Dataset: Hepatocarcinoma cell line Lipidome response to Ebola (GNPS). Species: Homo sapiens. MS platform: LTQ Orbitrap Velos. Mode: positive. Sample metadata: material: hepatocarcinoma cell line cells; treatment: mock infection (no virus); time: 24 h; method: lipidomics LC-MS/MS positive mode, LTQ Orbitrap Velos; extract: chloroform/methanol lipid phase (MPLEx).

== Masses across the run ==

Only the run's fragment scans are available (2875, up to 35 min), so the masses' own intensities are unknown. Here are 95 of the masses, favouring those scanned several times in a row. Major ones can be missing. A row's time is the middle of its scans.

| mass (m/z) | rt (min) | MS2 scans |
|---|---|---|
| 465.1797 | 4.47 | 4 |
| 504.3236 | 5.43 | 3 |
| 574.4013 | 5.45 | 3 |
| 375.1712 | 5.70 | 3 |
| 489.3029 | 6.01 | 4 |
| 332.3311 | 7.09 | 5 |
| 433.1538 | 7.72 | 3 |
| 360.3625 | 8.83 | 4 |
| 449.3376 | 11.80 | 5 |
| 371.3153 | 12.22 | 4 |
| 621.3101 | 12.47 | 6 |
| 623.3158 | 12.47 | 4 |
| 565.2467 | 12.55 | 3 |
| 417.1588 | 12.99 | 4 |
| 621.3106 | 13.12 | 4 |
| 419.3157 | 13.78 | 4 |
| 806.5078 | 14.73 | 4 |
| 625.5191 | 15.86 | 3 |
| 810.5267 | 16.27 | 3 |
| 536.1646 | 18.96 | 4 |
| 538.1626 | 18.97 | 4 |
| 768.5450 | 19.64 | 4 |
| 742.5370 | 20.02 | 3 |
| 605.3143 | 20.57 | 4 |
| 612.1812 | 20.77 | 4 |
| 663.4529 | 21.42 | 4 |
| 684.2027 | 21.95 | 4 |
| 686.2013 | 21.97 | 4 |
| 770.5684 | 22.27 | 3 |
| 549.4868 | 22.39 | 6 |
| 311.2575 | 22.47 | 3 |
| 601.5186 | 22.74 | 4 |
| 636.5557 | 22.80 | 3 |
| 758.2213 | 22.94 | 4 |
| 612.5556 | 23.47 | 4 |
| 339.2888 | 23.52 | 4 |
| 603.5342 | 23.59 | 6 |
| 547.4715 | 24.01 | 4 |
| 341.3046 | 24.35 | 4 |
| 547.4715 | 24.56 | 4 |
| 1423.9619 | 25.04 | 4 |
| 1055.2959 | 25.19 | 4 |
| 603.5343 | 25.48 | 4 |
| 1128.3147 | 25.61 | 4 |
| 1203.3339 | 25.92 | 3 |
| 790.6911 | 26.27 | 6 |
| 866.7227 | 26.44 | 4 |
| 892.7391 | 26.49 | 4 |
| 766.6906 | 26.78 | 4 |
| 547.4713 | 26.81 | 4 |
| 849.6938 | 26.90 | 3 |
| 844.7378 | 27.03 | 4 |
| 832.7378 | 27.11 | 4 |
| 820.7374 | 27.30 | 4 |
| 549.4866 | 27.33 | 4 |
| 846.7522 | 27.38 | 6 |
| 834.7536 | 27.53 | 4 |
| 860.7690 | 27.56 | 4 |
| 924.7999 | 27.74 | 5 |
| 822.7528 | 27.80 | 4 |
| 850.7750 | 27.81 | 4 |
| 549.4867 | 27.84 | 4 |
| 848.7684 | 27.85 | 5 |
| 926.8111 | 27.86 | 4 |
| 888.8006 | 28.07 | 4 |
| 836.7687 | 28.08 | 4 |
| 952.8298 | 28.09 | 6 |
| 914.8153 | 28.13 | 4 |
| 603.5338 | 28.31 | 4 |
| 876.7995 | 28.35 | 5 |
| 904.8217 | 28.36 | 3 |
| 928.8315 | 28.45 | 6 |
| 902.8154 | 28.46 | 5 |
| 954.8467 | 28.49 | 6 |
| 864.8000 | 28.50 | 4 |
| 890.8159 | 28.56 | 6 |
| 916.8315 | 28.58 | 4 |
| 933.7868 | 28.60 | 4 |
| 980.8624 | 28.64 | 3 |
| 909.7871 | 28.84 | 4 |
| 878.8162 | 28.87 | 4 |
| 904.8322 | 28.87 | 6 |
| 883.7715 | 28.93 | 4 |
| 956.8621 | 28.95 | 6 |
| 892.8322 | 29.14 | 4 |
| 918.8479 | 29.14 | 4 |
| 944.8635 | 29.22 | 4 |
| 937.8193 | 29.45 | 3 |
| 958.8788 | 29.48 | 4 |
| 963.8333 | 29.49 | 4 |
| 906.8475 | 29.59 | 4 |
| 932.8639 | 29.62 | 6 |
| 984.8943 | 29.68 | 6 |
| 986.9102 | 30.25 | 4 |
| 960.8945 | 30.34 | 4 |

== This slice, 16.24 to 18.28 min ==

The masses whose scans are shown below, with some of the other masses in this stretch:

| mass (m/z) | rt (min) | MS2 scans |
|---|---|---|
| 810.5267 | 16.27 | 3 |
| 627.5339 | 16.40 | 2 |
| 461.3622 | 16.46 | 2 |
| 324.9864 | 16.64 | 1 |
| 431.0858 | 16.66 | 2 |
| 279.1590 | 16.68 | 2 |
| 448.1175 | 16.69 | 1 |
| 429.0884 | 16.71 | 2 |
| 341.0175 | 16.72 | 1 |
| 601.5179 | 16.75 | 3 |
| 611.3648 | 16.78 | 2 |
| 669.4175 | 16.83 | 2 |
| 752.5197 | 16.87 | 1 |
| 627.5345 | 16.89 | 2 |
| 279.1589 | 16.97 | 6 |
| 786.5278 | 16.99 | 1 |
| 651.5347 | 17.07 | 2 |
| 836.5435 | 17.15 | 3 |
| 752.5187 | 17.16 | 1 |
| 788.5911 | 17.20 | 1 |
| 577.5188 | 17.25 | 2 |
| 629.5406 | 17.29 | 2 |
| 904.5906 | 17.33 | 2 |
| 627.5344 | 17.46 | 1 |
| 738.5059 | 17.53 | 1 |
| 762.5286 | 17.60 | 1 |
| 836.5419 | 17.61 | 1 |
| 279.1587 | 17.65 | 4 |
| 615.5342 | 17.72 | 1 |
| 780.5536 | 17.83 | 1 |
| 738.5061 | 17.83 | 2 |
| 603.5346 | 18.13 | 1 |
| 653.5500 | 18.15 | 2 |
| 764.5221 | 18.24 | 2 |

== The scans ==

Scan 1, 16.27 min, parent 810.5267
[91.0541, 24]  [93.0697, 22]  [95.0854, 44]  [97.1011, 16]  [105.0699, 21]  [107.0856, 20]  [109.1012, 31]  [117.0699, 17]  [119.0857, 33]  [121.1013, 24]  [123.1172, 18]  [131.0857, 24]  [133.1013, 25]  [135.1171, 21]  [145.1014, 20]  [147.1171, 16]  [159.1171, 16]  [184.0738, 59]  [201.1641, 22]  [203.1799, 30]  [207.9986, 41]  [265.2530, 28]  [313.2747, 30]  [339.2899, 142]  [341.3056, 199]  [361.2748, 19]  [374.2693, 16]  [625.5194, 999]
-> Lipid: PS 38:5 (C44H76NO10P, [M+H]+).
Peak assignments:
  341.3056 C21H41O3+
  339.2899 C21H39O3+
  95.0854 C7H11+

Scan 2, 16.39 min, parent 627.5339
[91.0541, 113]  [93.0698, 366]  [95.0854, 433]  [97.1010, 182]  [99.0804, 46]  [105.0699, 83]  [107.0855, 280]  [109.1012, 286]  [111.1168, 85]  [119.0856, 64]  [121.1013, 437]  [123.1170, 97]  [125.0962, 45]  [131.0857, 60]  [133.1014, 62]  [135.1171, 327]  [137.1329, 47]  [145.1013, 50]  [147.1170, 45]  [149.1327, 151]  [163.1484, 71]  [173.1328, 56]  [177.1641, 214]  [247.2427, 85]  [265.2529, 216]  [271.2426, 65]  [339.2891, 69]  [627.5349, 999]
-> C41H71O4+; most likely C41H72O5 as [M+H-H2O]+. No structure assigned.
Peak assignments:
  627.5349 precursor
  339.2891 C21H39O3+
  271.2426 C20H31+
  265.2529 C18H33O+
  247.2427 C18H31+
  177.1641 C13H21+
  173.1328 C13H17+
  163.1484 C12H19+
  149.1327 C11H17+
  147.1170 C11H15+
  145.1013 C11H13+
  137.1329 C10H17+
  135.1171 C10H15+
  133.1014 C10H13+
  131.0857 C10H11+
  125.0962 C8H13O+
  123.1170 C9H15+
  121.1013 C9H13+
  119.0856 C9H11+
  111.1168 C8H15+
  109.1012 C8H13+
  107.0855 C8H11+
  105.0699 C8H9+
  99.0804 C6H11O+
  97.1010 C7H13+
  95.0854 C7H11+
  93.0698 C7H9+
  91.0541 C7H7+

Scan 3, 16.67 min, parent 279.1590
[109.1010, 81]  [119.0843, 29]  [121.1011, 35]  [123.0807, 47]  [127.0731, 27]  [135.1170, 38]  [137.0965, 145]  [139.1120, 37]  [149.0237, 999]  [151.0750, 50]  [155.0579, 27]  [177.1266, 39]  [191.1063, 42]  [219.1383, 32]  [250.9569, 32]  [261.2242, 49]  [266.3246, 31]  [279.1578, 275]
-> C16H23O4+; most likely C16H22O4 as [M+H]+. No structure assigned. Class: Benzene and substituted derivatives.
Chance of each structure for C16H22O4 [M+H]+:
  Dibutyl phthalate, CCCCOC(=O)c1ccccc1C(=O)OCCCC 24%
  Diisobutyl phthalate, CC(C)COC(=O)c1ccccc1C(=O)OCC(C)C 7%
  ditert-butyl benzene-1,4-dicarboxylate, CC(C)(C)OC(=O)c1ccc(C(=O)OC(C)(C)C)cc1 5%
  not listed 64%
Peak assignments:
  279.1578 precursor
  191.1063 C12H15O2+ (C4H8O2 lost)
  151.0750 C9H11O2+
  149.0237 C8H5O3+
  137.0965 C9H13O+
  123.0807 C8H11O+
  109.1010 C8H13+

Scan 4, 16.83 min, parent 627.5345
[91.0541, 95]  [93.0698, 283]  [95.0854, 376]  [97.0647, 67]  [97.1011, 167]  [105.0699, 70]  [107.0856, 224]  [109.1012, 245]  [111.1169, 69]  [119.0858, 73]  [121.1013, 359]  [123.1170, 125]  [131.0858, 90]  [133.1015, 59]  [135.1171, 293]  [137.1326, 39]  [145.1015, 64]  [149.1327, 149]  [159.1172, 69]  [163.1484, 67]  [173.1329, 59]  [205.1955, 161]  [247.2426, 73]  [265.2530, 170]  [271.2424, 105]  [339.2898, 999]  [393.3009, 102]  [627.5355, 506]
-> C41H71O4+; most likely C41H72O5 as [M+H-H2O]+. No structure assigned. Class: Glycerolipids.
Peak assignments:
  627.5355 precursor
  393.3009 C24H41O4+
  339.2898 C21H39O3+
  271.2424 C20H31+
  265.2530 C18H33O+
  247.2426 C18H31+
  205.1955 C15H25+
  173.1329 C13H17+
  163.1484 C12H19+
  159.1172 C12H15+
  149.1327 C11H17+
  145.1015 C11H13+
  135.1171 C10H15+
  133.1015 C10H13+
  131.0858 C10H11+
  123.1170 C9H15+
  121.1013 C9H13+
  119.0858 C9H11+
  111.1169 C8H15+
  109.1012 C8H13+
  107.0856 C8H11+
  105.0699 C8H9+
  97.1011 C7H13+
  97.0647 C6H9O+
  95.0854 C7H11+
  93.0698 C7H9+
  91.0541 C7H7+

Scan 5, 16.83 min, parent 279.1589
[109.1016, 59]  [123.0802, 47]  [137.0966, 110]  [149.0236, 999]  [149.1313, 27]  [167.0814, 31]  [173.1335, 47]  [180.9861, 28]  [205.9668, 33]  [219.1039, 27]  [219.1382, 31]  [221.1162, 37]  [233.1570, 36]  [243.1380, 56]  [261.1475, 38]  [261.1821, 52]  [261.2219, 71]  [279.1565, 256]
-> C16H23O4+; most likely C16H22O4 as [M+H]+. No structure assigned. Class: Benzene and substituted derivatives.
Peak assignments:
  279.1565 precursor
  243.1380 C16H19O2+ (2 H2O lost)
  173.1335 C13H17+
  149.0236 C8H5O3+
  137.0966 C9H13O+
  123.0802 C8H11O+
  109.1016 C8H13+

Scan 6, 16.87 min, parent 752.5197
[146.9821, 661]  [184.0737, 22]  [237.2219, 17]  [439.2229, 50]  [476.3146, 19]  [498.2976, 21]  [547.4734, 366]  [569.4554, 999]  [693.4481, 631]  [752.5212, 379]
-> C40H76NNaO8P+; most likely C40H76NO8P as [M+Na]+. No structure assigned.
Peak assignments:
  752.5212 precursor
  693.4481 C37H67NaO8P+ (C3H9N lost)
  547.4734 C35H63O4+
  439.2229 C21H37NaO6P+
  146.9821 C2H5NaO4P+

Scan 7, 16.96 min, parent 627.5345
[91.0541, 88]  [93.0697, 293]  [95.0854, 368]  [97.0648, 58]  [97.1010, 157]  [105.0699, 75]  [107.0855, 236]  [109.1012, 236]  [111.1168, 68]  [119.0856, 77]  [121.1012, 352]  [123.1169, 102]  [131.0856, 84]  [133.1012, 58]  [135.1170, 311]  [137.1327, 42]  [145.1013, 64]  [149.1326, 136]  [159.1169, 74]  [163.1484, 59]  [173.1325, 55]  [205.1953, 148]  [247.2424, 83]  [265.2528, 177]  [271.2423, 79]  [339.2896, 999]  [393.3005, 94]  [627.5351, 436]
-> C41H71O4+; most likely C41H72O5 as [M+H-H2O]+. No structure assigned. Class: Glycerolipids.
Peak assignments:
  627.5351 precursor
  393.3005 C24H41O4+
  339.2896 C21H39O3+
  271.2423 C20H31+
  265.2528 C18H33O+
  247.2424 C18H31+
  205.1953 C15H25+
  173.1325 C13H17+
  163.1484 C12H19+
  159.1169 C12H15+
  149.1326 C11H17+
  145.1013 C11H13+
  137.1327 C10H17+
  135.1170 C10H15+
  133.1012 C10H13+
  131.0856 C10H11+
  123.1169 C9H15+
  121.1012 C9H13+
  119.0856 C9H11+
  111.1168 C8H15+
  109.1012 C8H13+
  107.0855 C8H11+
  105.0699 C8H9+
  97.1010 C7H13+
  97.0648 C6H9O+
  95.0854 C7H11+
  93.0697 C7H9+
  91.0541 C7H7+

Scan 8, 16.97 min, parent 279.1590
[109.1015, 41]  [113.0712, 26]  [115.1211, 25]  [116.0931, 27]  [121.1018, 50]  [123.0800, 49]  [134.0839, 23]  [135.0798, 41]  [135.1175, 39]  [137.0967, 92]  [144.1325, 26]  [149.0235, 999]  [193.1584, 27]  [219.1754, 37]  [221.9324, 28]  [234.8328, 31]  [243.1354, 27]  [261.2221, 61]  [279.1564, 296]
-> C16H23O4+; most likely C16H22O4 as [M+H]+. No structure assigned. Class: Benzene and substituted derivatives.
Chance of each structure for C16H22O4 [M+H]+:
  Dibutyl phthalate, CCCCOC(=O)c1ccccc1C(=O)OCCCC 14%
  Diisobutyl phthalate, CC(C)COC(=O)c1ccccc1C(=O)OCC(C)C 6%
  Octyl hydrogen phthalate, CCCCCCCCOC(=O)c1ccccc1C(=O)O 5%
  not listed 75%
Peak assignments:
  279.1564 precursor
  149.0235 C8H5O3+
  137.0967 C9H13O+
  135.0798 C9H11O+
  123.0800 C8H11O+
  121.1018 C9H13+
  109.1015 C8H13+

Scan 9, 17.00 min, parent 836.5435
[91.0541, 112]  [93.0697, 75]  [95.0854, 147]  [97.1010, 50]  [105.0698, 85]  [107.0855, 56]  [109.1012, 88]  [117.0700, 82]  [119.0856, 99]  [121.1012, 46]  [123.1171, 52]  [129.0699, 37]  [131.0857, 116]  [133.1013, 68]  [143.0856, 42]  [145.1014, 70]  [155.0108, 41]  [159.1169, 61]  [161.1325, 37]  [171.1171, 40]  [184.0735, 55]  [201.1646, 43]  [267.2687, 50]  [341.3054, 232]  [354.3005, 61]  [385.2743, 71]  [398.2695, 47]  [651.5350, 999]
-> Fragments are those of a phosphatidylserine. Mass fits PS 40:6, C46H78NO10P, as [M+H]+.
Peak assignments:
  398.2695 C25H36NO3+
  385.2743 C25H37O3+
  354.3005 C21H40NO3+
  341.3054 C21H41O3+
  267.2687 C18H35O+
  201.1646 C15H21+
  171.1171 C13H15+
  159.1169 C12H15+
  155.0108 C3H8O5P+
  145.1014 C11H13+
  143.0856 C11H11+
  133.1013 C10H13+
  131.0857 C10H11+
  123.1171 C9H15+
  121.1012 C9H13+
  119.0856 C9H11+
  117.0700 C9H9+
  109.1012 C8H13+
  107.0855 C8H11+
  105.0698 C8H9+
  97.1010 C7H13+
  95.0854 C7H11+
  93.0697 C7H9+
  91.0541 C7H7+

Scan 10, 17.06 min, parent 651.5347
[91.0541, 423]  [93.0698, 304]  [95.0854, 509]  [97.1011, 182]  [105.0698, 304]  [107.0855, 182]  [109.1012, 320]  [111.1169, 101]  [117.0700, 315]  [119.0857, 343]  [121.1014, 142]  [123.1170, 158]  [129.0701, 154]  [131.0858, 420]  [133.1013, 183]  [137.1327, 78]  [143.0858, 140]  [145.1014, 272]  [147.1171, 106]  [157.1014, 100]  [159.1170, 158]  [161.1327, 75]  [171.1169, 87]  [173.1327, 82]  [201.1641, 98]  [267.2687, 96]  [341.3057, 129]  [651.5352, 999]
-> Ion formula C43H71O4+; adduct and structure open. Class: Glycerolipids.
Peak assignments:
  651.5352 precursor
  341.3057 C21H41O3+
  267.2687 C18H35O+
  201.1641 C15H21+
  173.1327 C13H17+
  171.1169 C13H15+
  161.1327 C12H17+
  159.1170 C12H15+
  157.1014 C12H13+
  147.1171 C11H15+
  145.1014 C11H13+
  143.0858 C11H11+
  137.1327 C10H17+
  133.1013 C10H13+
  131.0858 C10H11+
  129.0701 C10H9+
  123.1170 C9H15+
  121.1014 C9H13+
  119.0857 C9H11+
  117.0700 C9H9+
  111.1169 C8H15+
  109.1012 C8H13+
  107.0855 C8H11+
  105.0698 C8H9+
  97.1011 C7H13+
  95.0854 C7H11+
  93.0698 C7H9+
  91.0541 C7H7+

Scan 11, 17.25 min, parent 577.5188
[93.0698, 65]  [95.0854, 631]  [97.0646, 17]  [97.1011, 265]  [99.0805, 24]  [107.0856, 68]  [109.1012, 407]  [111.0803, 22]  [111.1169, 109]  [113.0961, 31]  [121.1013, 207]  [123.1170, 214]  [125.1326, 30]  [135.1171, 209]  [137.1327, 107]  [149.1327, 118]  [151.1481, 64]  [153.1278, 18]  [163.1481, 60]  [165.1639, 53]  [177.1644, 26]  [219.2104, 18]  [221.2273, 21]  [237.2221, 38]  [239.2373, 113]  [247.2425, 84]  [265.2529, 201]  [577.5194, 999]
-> Ion formula C37H69O4+; adduct and structure open. Class: Glycerolipids.
Peak assignments:
  577.5194 precursor
  265.2529 C18H33O+
  247.2425 C18H31+
  239.2373 C16H31O+
  237.2221 C16H29O+
  177.1644 C13H21+
  165.1639 C12H21+
  163.1481 C12H19+
  151.1481 C11H19+
  149.1327 C11H17+
  137.1327 C10H17+
  135.1171 C10H15+
  125.1326 C9H17+
  123.1170 C9H15+
  121.1013 C9H13+
  113.0961 C7H13O+
  111.1169 C8H15+
  109.1012 C8H13+
  107.0856 C8H11+
  97.1011 C7H13+
  95.0854 C7H11+
  93.0698 C7H9+

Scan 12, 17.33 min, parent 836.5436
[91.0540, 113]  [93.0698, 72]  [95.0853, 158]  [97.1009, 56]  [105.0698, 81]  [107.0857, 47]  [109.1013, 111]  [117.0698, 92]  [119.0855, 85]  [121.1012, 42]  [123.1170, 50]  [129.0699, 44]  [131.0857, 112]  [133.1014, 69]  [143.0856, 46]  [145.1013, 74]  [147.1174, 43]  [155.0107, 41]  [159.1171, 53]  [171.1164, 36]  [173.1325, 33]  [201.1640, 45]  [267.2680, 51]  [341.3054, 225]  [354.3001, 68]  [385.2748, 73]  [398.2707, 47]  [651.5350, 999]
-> PS 40:6, C46H78NO10P, [M+H]+; phosphatidylserine by its class-specific fragments.
Peak assignments:
  398.2707 C25H36NO3+
  385.2748 C25H37O3+
  354.3001 C21H40NO3+
  341.3054 C21H41O3+
  267.2680 C18H35O+
  201.1640 C15H21+
  159.1171 C12H15+
  155.0107 C3H8O5P+
  147.1174 C11H15+
  145.1013 C11H13+
  143.0856 C11H11+
  133.1014 C10H13+
  131.0857 C10H11+
  129.0699 C10H9+
  123.1170 C9H15+
  121.1012 C9H13+
  119.0855 C9H11+
  117.0698 C9H9+
  109.1013 C8H13+
  107.0857 C8H11+
  105.0698 C8H9+
  97.1009 C7H13+
  95.0853 C7H11+
  93.0698 C7H9+
  91.0540 C7H7+

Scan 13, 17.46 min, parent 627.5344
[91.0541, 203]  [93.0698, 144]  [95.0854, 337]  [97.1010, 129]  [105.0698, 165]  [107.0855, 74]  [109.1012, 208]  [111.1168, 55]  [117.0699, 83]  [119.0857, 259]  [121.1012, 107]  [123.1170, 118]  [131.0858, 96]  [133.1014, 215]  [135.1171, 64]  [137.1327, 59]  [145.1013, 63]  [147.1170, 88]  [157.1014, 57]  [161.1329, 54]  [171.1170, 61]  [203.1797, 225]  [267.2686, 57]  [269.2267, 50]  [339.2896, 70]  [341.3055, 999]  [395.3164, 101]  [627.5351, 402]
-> Ion formula C41H71O4+; adduct and structure open.
Peak assignments:
  627.5351 precursor
  395.3164 C24H43O4+
  341.3055 C21H41O3+
  339.2896 C21H39O3+
  269.2267 C20H29+
  267.2686 C18H35O+
  203.1797 C15H23+
  171.1170 C13H15+
  161.1329 C12H17+
  157.1014 C12H13+
  147.1170 C11H15+
  145.1013 C11H13+
  137.1327 C10H17+
  135.1171 C10H15+
  133.1014 C10H13+
  131.0858 C10H11+
  123.1170 C9H15+
  121.1012 C9H13+
  119.0857 C9H11+
  117.0699 C9H9+
  111.1168 C8H15+
  109.1012 C8H13+
  107.0855 C8H11+
  105.0698 C8H9+
  97.1010 C7H13+
  95.0854 C7H11+
  93.0698 C7H9+
  91.0541 C7H7+

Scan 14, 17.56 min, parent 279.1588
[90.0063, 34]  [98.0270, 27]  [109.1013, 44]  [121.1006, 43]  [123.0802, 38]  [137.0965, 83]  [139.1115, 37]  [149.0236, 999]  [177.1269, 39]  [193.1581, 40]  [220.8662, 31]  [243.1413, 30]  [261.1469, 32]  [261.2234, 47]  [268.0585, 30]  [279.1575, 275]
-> C16H23O4+; most likely C16H22O4 as [M+H]+. No structure assigned. Class: Benzene and substituted derivatives.
Peak assignments:
  279.1575 precursor
  193.1581 C13H21O+ (C3H2O3 lost)
  149.0236 C8H5O3+
  137.0965 C9H13O+
  121.1006 C9H13+
  109.1013 C8H13+

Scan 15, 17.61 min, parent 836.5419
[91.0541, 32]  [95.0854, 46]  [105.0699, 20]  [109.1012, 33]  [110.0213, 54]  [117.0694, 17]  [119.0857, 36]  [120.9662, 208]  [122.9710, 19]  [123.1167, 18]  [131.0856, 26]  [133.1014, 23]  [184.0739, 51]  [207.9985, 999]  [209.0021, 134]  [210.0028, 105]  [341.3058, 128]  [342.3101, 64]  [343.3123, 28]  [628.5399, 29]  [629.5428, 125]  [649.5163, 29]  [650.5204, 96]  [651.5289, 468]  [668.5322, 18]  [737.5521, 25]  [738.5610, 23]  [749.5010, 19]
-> [M+H]+ of C46H78NO10P. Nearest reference: PS 40:6; the fit is partial. Only the total of carbons and double bonds is known.
Peak assignments:
  341.3058 C21H41O3+
  184.0739 C5H15NO4P+
  133.1014 C10H13+
  131.0856 C10H11+
  123.1167 C9H15+
  119.0857 C9H11+
  117.0694 C9H9+
  109.1012 C8H13+
  105.0699 C8H9+
  95.0854 C7H11+
  91.0541 C7H7+

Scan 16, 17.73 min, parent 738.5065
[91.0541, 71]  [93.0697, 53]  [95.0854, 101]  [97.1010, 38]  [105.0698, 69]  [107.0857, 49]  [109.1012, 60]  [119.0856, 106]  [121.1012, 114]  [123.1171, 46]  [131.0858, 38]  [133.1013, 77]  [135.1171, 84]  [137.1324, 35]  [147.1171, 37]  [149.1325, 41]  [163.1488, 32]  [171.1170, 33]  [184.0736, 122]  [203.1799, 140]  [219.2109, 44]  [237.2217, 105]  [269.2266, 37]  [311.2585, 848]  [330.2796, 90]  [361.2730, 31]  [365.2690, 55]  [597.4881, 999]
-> Ion formula C41H73NO8P+; adduct and structure open. Class: Glycerophospholipids.
Peak assignments:
  597.4881 C39H65O4+
  365.2690 C22H37O4+
  330.2796 C22H36NO+
  311.2585 C19H35O3+
  237.2217 C16H29O+
  219.2109 C16H27+
  203.1799 C15H23+
  184.0736 C5H15NO4P+
  149.1325 C11H17+
  135.1171 C10H15+
  133.1013 C10H13+
  123.1171 C9H15+
  121.1012 C9H13+
  119.0856 C9H11+
  109.1012 C8H13+
  107.0857 C8H11+
  105.0698 C8H9+
  95.0854 C7H11+
  93.0697 C7H9+
  91.0541 C7H7+

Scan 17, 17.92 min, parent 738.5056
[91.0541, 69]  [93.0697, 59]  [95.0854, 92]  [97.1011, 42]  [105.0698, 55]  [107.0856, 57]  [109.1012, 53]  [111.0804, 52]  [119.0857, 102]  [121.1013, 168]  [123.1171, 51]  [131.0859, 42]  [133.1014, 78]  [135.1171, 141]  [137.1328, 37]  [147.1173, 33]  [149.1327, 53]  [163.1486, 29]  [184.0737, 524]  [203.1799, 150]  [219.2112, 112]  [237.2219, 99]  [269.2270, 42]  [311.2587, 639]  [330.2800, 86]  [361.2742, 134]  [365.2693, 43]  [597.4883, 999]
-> Ion formula C41H73NO8P+; adduct and structure open.
Peak assignments:
  597.4883 C39H65O4+
  365.2693 C22H37O4+
  361.2742 C23H37O3+
  330.2800 C22H36NO+
  311.2587 C19H35O3+
  269.2270 C20H29+
  237.2219 C16H29O+
  219.2112 C16H27+
  203.1799 C15H23+
  184.0737 C5H15NO4P+
  149.1327 C11H17+
  135.1171 C10H15+
  133.1014 C10H13+
  131.0859 C10H11+
  123.1171 C9H15+
  121.1013 C9H13+
  119.0857 C9H11+
  111.0804 C7H11O+
  109.1012 C8H13+
  107.0856 C8H11+
  105.0698 C8H9+
  97.1011 C7H13+
  95.0854 C7H11+
  93.0697 C7H9+
  91.0541 C7H7+

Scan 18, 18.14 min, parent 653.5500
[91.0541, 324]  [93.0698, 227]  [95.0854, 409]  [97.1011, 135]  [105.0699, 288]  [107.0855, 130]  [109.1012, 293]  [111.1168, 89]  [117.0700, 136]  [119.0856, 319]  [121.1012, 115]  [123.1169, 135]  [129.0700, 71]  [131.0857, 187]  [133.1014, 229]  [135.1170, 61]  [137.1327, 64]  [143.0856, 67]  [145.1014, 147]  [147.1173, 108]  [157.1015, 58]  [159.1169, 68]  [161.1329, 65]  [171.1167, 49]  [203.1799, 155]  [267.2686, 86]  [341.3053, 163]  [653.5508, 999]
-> Ion formula C43H73O4+; adduct and structure open. Class: Glycerolipids.
Peak assignments:
  653.5508 precursor
  341.3053 C21H41O3+
  267.2686 C18H35O+
  203.1799 C15H23+
  171.1167 C13H15+
  161.1329 C12H17+
  159.1169 C12H15+
  157.1015 C12H13+
  147.1173 C11H15+
  145.1014 C11H13+
  143.0856 C11H11+
  137.1327 C10H17+
  135.1170 C10H15+
  133.1014 C10H13+
  131.0857 C10H11+
  129.0700 C10H9+
  123.1169 C9H15+
  121.1012 C9H13+
  119.0856 C9H11+
  117.0700 C9H9+
  111.1168 C8H15+
  109.1012 C8H13+
  107.0855 C8H11+
  105.0699 C8H9+
  97.1011 C7H13+
  95.0854 C7H11+
  93.0698 C7H9+
  91.0541 C7H7+

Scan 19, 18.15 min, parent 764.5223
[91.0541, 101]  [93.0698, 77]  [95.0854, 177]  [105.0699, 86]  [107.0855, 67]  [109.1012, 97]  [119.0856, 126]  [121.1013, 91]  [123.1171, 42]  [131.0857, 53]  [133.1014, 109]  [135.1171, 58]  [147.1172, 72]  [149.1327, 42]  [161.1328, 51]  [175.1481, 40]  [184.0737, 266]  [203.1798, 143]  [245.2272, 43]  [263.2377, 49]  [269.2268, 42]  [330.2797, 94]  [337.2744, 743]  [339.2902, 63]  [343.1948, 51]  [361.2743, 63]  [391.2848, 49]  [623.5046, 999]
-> Ion formula C43H75NO8P+; adduct and structure open. Class: Glycerophospholipids.
Peak assignments:
  623.5046 C41H67O4+
  391.2848 C24H39O4+
  361.2743 C23H37O3+
  339.2902 C21H39O3+
  337.2744 C21H37O3+
  330.2797 C22H36NO+
  269.2268 C20H29+
  263.2377 C18H31O+
  245.2272 C18H29+
  203.1798 C15H23+
  184.0737 C5H15NO4P+
  175.1481 C13H19+
  161.1328 C12H17+
  149.1327 C11H17+
  147.1172 C11H15+
  135.1171 C10H15+
  133.1014 C10H13+
  131.0857 C10H11+
  123.1171 C9H15+
  121.1013 C9H13+
  119.0856 C9H11+
  109.1012 C8H13+
  107.0855 C8H11+
  105.0699 C8H9+
  95.0854 C7H11+
  93.0698 C7H9+
  91.0541 C7H7+

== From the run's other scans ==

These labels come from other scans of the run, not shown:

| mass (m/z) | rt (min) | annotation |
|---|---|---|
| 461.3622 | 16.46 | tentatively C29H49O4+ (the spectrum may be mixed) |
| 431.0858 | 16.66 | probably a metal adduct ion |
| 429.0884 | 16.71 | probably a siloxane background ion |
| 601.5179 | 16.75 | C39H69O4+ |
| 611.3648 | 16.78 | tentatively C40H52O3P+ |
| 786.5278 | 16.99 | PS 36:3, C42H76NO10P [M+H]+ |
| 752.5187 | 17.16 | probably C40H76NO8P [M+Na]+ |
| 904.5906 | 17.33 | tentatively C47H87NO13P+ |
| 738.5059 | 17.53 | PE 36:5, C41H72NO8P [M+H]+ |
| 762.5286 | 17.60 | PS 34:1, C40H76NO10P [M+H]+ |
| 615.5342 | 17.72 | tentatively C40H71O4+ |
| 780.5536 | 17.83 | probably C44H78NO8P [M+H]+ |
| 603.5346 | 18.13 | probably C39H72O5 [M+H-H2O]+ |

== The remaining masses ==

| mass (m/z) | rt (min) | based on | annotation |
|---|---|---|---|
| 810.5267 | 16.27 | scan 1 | PS 38:5, C44H76NO10P [M+H]+ |
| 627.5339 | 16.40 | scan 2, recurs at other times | probably C41H72O5 [M+H-H2O]+ (perhaps background, or a peak's tail) |
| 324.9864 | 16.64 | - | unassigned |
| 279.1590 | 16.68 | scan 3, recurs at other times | probably C16H22O4 [M+H]+ (perhaps background, or a peak's tail) |
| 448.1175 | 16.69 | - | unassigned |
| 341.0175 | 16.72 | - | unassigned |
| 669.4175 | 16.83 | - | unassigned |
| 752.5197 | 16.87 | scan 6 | probably C40H76NO8P [M+Na]+ |
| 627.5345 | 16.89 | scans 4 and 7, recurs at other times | probably C41H72O5 [M+H-H2O]+ (perhaps background, or a peak's tail) |
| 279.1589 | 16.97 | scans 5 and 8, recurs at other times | probably C16H22O4 [M+H]+ (perhaps background, or a peak's tail) |
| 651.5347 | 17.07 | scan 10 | C43H71O4+ |
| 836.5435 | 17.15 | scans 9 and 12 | PS 40:6, C46H78NO10P [M+H]+ |
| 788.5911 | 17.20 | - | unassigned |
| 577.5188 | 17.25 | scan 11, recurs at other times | C37H69O4+ (perhaps background, or a peak's tail) |
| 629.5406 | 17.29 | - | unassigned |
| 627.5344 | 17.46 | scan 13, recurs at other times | C41H71O4+ (perhaps background, or a peak's tail) |
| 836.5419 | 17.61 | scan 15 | tentatively PS 40:6 or an isomer, C46H78NO10P [M+H]+ |
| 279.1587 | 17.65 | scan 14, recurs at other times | probably C16H22O4 [M+H]+ (perhaps background, or a peak's tail) |
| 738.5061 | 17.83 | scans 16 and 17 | C41H73NO8P+ |
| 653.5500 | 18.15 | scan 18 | C43H73O4+ |
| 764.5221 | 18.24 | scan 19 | C43H75NO8P+ |